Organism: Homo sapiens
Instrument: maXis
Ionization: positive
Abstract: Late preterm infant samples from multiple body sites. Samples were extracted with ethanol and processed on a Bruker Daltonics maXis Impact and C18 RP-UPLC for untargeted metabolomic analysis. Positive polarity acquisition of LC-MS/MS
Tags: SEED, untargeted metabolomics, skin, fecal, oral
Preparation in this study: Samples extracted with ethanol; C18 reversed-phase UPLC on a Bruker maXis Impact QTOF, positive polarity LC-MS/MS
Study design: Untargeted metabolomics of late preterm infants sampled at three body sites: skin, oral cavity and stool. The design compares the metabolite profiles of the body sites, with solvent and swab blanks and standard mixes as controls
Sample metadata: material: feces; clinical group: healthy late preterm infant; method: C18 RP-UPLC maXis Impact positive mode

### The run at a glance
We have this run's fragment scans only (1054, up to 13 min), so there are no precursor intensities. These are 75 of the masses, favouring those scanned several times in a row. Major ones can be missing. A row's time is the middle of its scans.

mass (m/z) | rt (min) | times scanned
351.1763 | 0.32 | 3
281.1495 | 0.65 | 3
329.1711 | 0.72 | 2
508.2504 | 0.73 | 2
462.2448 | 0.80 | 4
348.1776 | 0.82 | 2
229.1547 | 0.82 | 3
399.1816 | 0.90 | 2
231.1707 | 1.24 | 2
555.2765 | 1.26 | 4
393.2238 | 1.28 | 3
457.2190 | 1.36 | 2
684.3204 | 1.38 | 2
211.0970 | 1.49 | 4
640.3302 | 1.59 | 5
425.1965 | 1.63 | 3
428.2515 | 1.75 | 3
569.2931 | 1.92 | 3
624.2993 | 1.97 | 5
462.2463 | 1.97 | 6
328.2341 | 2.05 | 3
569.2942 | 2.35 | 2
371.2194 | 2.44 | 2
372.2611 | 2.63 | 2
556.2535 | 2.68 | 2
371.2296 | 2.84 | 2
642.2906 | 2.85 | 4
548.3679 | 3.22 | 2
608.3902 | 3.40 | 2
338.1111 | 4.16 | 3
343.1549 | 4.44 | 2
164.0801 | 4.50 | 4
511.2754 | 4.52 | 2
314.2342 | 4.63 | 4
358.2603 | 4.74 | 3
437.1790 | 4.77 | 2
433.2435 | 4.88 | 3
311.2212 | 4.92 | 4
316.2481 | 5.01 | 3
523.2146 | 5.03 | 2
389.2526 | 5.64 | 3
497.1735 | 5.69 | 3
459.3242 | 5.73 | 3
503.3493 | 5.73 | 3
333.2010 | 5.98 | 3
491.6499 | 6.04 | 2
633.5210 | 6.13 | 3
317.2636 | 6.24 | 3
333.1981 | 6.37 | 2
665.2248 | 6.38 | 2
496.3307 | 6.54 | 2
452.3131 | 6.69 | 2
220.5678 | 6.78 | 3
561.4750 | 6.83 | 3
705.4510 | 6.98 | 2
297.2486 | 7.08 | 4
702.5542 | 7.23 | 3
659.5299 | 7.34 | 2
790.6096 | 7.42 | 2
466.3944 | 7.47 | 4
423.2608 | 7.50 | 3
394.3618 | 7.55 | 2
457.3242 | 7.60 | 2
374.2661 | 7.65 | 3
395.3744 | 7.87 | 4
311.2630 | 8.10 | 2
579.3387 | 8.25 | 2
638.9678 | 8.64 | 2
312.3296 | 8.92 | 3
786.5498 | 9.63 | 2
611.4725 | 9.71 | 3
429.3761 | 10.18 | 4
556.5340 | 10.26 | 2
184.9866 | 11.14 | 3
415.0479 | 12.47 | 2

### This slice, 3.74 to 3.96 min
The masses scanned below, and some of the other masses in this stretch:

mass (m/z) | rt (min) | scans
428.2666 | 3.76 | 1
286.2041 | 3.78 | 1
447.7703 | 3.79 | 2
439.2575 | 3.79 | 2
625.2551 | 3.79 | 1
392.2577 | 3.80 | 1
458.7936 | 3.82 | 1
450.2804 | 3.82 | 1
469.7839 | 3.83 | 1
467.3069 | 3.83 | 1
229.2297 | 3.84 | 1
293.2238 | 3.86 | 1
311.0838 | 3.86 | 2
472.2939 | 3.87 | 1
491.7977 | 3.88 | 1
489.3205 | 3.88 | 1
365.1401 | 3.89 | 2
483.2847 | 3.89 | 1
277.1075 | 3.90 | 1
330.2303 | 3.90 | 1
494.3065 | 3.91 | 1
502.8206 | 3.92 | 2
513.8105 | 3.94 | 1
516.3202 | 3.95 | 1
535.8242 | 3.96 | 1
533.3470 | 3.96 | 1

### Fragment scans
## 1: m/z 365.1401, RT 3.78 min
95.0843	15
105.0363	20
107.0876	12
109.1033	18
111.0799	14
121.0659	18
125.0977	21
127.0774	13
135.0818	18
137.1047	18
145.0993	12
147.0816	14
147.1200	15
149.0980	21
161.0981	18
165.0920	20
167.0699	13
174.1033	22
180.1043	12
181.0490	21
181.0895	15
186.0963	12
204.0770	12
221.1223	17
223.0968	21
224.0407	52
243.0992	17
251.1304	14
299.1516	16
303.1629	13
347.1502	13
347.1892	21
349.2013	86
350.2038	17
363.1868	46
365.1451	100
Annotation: Best ion formula, uncertain: C20H22NaO5+. This scan alone may not settle the call.

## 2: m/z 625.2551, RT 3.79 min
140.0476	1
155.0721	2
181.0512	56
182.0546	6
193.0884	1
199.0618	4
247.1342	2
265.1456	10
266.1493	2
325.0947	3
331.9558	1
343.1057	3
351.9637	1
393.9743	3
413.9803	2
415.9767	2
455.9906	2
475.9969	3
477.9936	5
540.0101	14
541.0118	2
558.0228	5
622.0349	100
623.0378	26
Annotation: Best ion formula, uncertain: C30H41O14+. Much of the strong signal is not assigned to this ion.

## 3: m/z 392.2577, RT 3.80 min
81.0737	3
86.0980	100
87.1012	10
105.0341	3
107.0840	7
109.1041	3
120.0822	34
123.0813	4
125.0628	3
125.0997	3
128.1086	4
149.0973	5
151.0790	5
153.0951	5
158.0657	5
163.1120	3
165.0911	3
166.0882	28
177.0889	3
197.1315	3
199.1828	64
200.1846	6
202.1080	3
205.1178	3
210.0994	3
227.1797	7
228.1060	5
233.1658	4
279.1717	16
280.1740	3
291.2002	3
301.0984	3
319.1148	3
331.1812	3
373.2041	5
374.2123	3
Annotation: Tentatively Leu-Leu-Phe, CC(C)CC(N)C(=O)NC(CC(C)C)C(=O)NC(Cc1ccccc1)C(=O)O or a related isomer (C21H33N3O4, [M+H]+). Likely class: Polypeptides.
Fragment ions: 279.1717: C15H23N2O3+ | 227.1797: C17H23+ | 199.1828: C11H23N2O+ | 166.0882: C9H12NO2+ | 149.0973: C10H13O+ | 123.0813: C8H11O+ | 120.0822: C8H10N+ | 107.0840: C3H11N2O2+ | 86.0980: C5H12N+
Candidates for C21H33N3O4 [M+H]+, with the chance of each: Leu-Leu-Phe, CC(C)CC(N)C(=O)NC(CC(C)C)C(=O)NC(Cc1ccccc1)C(=O)O: 0.21 | Ile-Leu-Phe, CCC(C)C(N)C(=O)NC(CC(C)C)C(=O)NC(Cc1ccccc1)C(=O)O: 0.05 | Leu-Ile-Phe, CCC(C)C(NC(=O)C(N)CC(C)C)C(=O)NC(Cc1ccccc1)C(=O)O: 0.05 | Ile-Ile-Phe, CCC(C)C(N)C(=O)NC(C(=O)NC(Cc1ccccc1)C(=O)O)C(C)CC: 0.04 | other: 0.65

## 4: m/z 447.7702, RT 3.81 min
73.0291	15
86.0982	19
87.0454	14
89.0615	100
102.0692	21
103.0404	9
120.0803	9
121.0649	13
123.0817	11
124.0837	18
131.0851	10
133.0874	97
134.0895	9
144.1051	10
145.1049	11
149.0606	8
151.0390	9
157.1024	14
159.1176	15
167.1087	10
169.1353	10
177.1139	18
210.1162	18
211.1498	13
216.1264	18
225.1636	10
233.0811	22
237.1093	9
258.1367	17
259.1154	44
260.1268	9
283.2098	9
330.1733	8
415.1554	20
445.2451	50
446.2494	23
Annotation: Small ions: 89.0615 C4H9O2+, 87.0454 C4H7O2+, 86.0982 C5H12N+, 73.0291 C3H5O2+. Often a marker: 89.0615 (polyethylene glycol unit), 86.0982 (leucine or isoleucine immonium); isomers are possible.

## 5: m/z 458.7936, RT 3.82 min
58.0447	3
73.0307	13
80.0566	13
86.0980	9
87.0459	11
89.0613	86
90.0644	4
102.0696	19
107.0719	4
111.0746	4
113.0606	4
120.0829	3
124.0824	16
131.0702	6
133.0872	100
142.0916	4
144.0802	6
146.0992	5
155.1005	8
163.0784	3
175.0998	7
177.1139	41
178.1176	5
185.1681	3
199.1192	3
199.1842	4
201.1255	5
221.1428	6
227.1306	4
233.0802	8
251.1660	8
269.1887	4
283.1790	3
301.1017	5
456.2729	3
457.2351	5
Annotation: Small ions: 89.0613 C4H9O2+, 87.0459 C4H7O2+, 86.0980 C5H12N+. Often a marker: 89.0613 (polyethylene glycol unit); isomers are possible.

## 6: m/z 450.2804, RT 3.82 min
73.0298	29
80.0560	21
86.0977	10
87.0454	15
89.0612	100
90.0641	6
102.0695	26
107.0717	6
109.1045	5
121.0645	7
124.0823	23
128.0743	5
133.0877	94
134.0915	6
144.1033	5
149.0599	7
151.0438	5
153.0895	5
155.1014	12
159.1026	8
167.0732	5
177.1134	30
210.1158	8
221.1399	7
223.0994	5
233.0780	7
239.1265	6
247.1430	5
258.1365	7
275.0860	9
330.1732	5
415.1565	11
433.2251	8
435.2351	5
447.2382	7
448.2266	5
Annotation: Small ions: 89.0612 C4H9O2+, 87.0454 C4H7O2+, 86.0977 C5H12N+, 73.0298 C3H5O2+. Often a marker: 89.0612 (polyethylene glycol unit); isomers are possible.

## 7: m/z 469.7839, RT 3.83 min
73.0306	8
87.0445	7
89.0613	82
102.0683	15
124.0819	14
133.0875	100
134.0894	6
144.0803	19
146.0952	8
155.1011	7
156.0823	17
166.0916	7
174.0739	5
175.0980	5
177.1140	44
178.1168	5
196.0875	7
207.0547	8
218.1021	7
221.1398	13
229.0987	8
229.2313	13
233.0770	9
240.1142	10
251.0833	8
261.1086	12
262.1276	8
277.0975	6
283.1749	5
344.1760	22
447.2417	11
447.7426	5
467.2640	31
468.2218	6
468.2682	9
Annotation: Small ions: 89.0613 C4H9O2+, 87.0445 C4H7O2+, 73.0306 C3H5O2+. Often a marker: 89.0613 (polyethylene glycol unit); isomers are possible.

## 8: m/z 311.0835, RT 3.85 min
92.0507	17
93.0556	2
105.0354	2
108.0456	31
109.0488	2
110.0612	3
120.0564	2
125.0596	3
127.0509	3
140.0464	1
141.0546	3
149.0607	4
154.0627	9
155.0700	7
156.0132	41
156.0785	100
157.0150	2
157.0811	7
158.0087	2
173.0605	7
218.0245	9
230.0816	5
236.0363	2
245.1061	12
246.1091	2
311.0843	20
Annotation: [M+H]+ of C12H14N4O4S, probably Sulfadimethoxine, COc1cc(NS(=O)(=O)c2ccc(N)cc2)nc(OC)n1. Likely class: Benzene and substituted derivatives.
Fragment ions: 311.0843: C12H15N4O4S+ (precursor) | 245.1061: C12H13N4O2+ | 218.0245: C6H8N3O4S+ | 156.0785: C6H10N3O2+ | 156.0132: C6H6NO2S+ | 155.0700: C8H11O3+ | 154.0627: C6H8N3O2+ | 108.0456: C6H6NO+ | 92.0507: C6H6N+
Candidates for C12H14N4O4S [M+H]+, with the chance of each: Sulfadimethoxine, COc1cc(NS(=O)(=O)c2ccc(N)cc2)nc(OC)n1: 0.79 | sulphamoprine, COc1cc(OC)nc(NS(=O)(=O)c2ccc(N)cc2)n1: 0.09 | Sulfadoxine, COc1ncnc(NS(=O)(=O)c2ccc(N)cc2)c1OC: 0.05 | other: 0.07

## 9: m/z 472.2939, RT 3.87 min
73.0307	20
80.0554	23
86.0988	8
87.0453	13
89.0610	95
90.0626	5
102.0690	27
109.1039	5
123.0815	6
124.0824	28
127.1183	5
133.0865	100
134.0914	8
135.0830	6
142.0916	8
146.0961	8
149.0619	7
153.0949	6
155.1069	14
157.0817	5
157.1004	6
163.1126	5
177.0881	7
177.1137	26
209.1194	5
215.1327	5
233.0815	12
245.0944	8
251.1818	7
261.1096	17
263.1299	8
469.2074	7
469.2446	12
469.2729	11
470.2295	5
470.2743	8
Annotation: Best ion formula, uncertain: C24H42NO8+. This scan alone may not settle the call.
Fragment ions: 251.1818: C19H23+ | 233.0815: C13H13O4+ | 209.1194: C12H17O3+ | 177.1137: C8H17O4+ | 163.1126: C11H15O+ | 157.1004: C12H13+ | 155.1069: C9H15O2+ | 149.0619: C9H9O2+ | 146.0961: C10H12N+ | 135.0830: C9H11O+ | 133.0865: C6H13O3+ | 123.0815: C8H11O+ | 89.0610: C4H9O2+ | 87.0453: C4H7O2+

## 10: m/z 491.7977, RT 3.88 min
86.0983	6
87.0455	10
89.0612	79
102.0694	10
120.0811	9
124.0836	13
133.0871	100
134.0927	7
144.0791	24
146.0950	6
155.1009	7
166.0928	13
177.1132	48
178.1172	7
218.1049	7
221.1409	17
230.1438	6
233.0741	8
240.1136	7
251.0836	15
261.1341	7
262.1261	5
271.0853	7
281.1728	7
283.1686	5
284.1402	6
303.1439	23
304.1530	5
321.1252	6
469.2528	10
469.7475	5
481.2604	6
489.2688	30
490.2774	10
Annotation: Small ions: 89.0612 C4H9O2+, 87.0455 C4H7O2+, 86.0983 C5H12N+. Often a marker: 89.0612 (polyethylene glycol unit); isomers are possible.

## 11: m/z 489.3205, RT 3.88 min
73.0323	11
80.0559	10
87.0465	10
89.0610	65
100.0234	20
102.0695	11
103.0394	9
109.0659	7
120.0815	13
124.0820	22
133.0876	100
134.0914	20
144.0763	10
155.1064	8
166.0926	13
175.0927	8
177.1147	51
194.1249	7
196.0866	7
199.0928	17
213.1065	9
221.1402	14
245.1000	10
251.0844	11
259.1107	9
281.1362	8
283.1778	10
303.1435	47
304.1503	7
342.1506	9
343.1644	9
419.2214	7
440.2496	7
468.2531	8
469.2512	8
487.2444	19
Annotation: Best ion formula, uncertain: C24H45N2O8+. Another ion of the same compound would help confirm this.
Fragment ions: 303.1435: C14H23O7+ | 283.1778: C12H27O7+ | 281.1362: C10H21N2O7+ | 221.1402: C10H21O5+ | 199.0928: C5H15N2O6+ | 177.1147: C8H17O4+ | 155.1064: C9H15O2+ | 133.0876: C6H13O3+ | 120.0815: C8H10N+ | 109.0659: C7H9O+ | 103.0394: C4H7O3+ | 89.0610: C4H9O2+

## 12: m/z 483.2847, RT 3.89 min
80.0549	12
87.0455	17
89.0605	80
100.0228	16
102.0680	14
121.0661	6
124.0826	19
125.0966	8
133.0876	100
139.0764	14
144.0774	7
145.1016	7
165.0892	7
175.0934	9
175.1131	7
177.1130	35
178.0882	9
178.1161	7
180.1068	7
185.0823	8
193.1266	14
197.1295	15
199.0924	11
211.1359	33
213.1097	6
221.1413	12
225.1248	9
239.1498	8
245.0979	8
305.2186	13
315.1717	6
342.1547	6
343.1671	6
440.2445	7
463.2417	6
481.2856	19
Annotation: Small ions: 89.0605 C4H9O2+, 87.0455 C4H7O2+. Often a marker: 89.0605 (polyethylene glycol unit); isomers are possible.

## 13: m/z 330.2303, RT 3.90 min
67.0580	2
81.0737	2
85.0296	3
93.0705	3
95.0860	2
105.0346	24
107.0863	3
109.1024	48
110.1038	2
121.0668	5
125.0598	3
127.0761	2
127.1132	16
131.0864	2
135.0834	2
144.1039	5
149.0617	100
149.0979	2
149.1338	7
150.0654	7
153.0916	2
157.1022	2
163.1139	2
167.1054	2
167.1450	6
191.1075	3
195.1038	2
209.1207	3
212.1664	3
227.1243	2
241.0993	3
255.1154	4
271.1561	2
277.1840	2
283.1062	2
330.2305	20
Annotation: Best ion formula, uncertain: C17H32NO5+.
Fragment ions: 330.2305: C17H32NO5+ (precursor) | 167.1450: C11H19O+ | 149.1338: C11H17+ | 149.0617: C9H9O2+ | 144.1039: C7H14NO2+ | 127.1132: C8H15O+ | 121.0668: C8H9O+ | 109.1024: C8H13+ | 105.0346: C7H5O+

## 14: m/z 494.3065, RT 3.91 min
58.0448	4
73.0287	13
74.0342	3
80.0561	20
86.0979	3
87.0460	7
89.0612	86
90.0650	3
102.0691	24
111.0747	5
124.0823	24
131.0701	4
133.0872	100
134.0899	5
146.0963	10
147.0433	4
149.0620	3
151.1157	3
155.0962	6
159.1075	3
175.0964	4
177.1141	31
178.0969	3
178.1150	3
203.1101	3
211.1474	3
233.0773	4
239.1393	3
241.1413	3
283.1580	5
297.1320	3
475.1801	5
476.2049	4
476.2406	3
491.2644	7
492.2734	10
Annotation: Small ions: 89.0612 C4H9O2+, 87.0460 C4H7O2+, 73.0287 C3H5O2+. Often a marker: 89.0612 (polyethylene glycol unit); isomers are possible.

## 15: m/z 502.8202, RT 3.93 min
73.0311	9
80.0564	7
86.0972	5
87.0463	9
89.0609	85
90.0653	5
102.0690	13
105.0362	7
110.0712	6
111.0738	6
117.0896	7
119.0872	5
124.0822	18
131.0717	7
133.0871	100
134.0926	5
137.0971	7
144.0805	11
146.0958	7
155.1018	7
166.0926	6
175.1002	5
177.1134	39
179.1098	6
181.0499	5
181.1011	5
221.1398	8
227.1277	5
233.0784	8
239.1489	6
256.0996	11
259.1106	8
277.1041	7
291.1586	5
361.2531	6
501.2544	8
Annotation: Small ions: 89.0609 C4H9O2+, 87.0463 C4H7O2+. Often a marker: 89.0609 (polyethylene glycol unit); isomers are possible.

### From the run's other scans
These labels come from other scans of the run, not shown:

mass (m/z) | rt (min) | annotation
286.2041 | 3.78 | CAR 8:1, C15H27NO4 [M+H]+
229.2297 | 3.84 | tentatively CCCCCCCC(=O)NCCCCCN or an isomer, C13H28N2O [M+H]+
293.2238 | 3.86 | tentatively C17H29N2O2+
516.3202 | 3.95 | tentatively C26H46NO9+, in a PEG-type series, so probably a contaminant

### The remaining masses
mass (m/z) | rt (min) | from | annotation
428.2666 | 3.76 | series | probably a PEG-type polymer or detergent, one of a series 44.026 Da apart in neutral mass
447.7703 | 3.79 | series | probably a PEG-type polymer or detergent, one of a series 44.026 Da apart in neutral mass
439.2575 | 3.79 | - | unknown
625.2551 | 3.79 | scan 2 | tentatively C30H41O14+ (the spectrum may be mixed)
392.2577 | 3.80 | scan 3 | tentatively Leu-Leu-Phe or an isomer, C21H33N3O4 [M+H]+
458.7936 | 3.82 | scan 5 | unknown
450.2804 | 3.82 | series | probably a PEG-type polymer or detergent, one of a series 44.026 Da apart in neutral mass
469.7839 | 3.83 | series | probably a PEG-type polymer or detergent, one of a series 44.026 Da apart in neutral mass
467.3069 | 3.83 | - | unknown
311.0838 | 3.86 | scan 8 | likely Sulfadimethoxine, C12H14N4O4S [M+H]+, often an added standard
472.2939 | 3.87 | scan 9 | tentatively C24H42NO8+, in a PEG-type series, so probably a contaminant
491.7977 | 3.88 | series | probably a PEG-type polymer or detergent, one of a series 44.026 Da apart in neutral mass
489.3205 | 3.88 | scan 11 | tentatively C24H45N2O8+
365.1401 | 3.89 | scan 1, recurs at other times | tentatively C20H22NaO5+ (perhaps background, or a peak's tail)
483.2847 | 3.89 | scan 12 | unknown
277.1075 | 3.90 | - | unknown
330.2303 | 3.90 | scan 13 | tentatively C17H32NO5+
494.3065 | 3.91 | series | probably a PEG-type polymer or detergent, one of a series 44.026 Da apart in neutral mass
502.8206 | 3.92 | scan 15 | unknown
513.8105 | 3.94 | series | probably a PEG-type polymer or detergent, one of a series 44.026 Da apart in neutral mass
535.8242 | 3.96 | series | probably a PEG-type polymer or detergent, one of a series 44.026 Da apart in neutral mass
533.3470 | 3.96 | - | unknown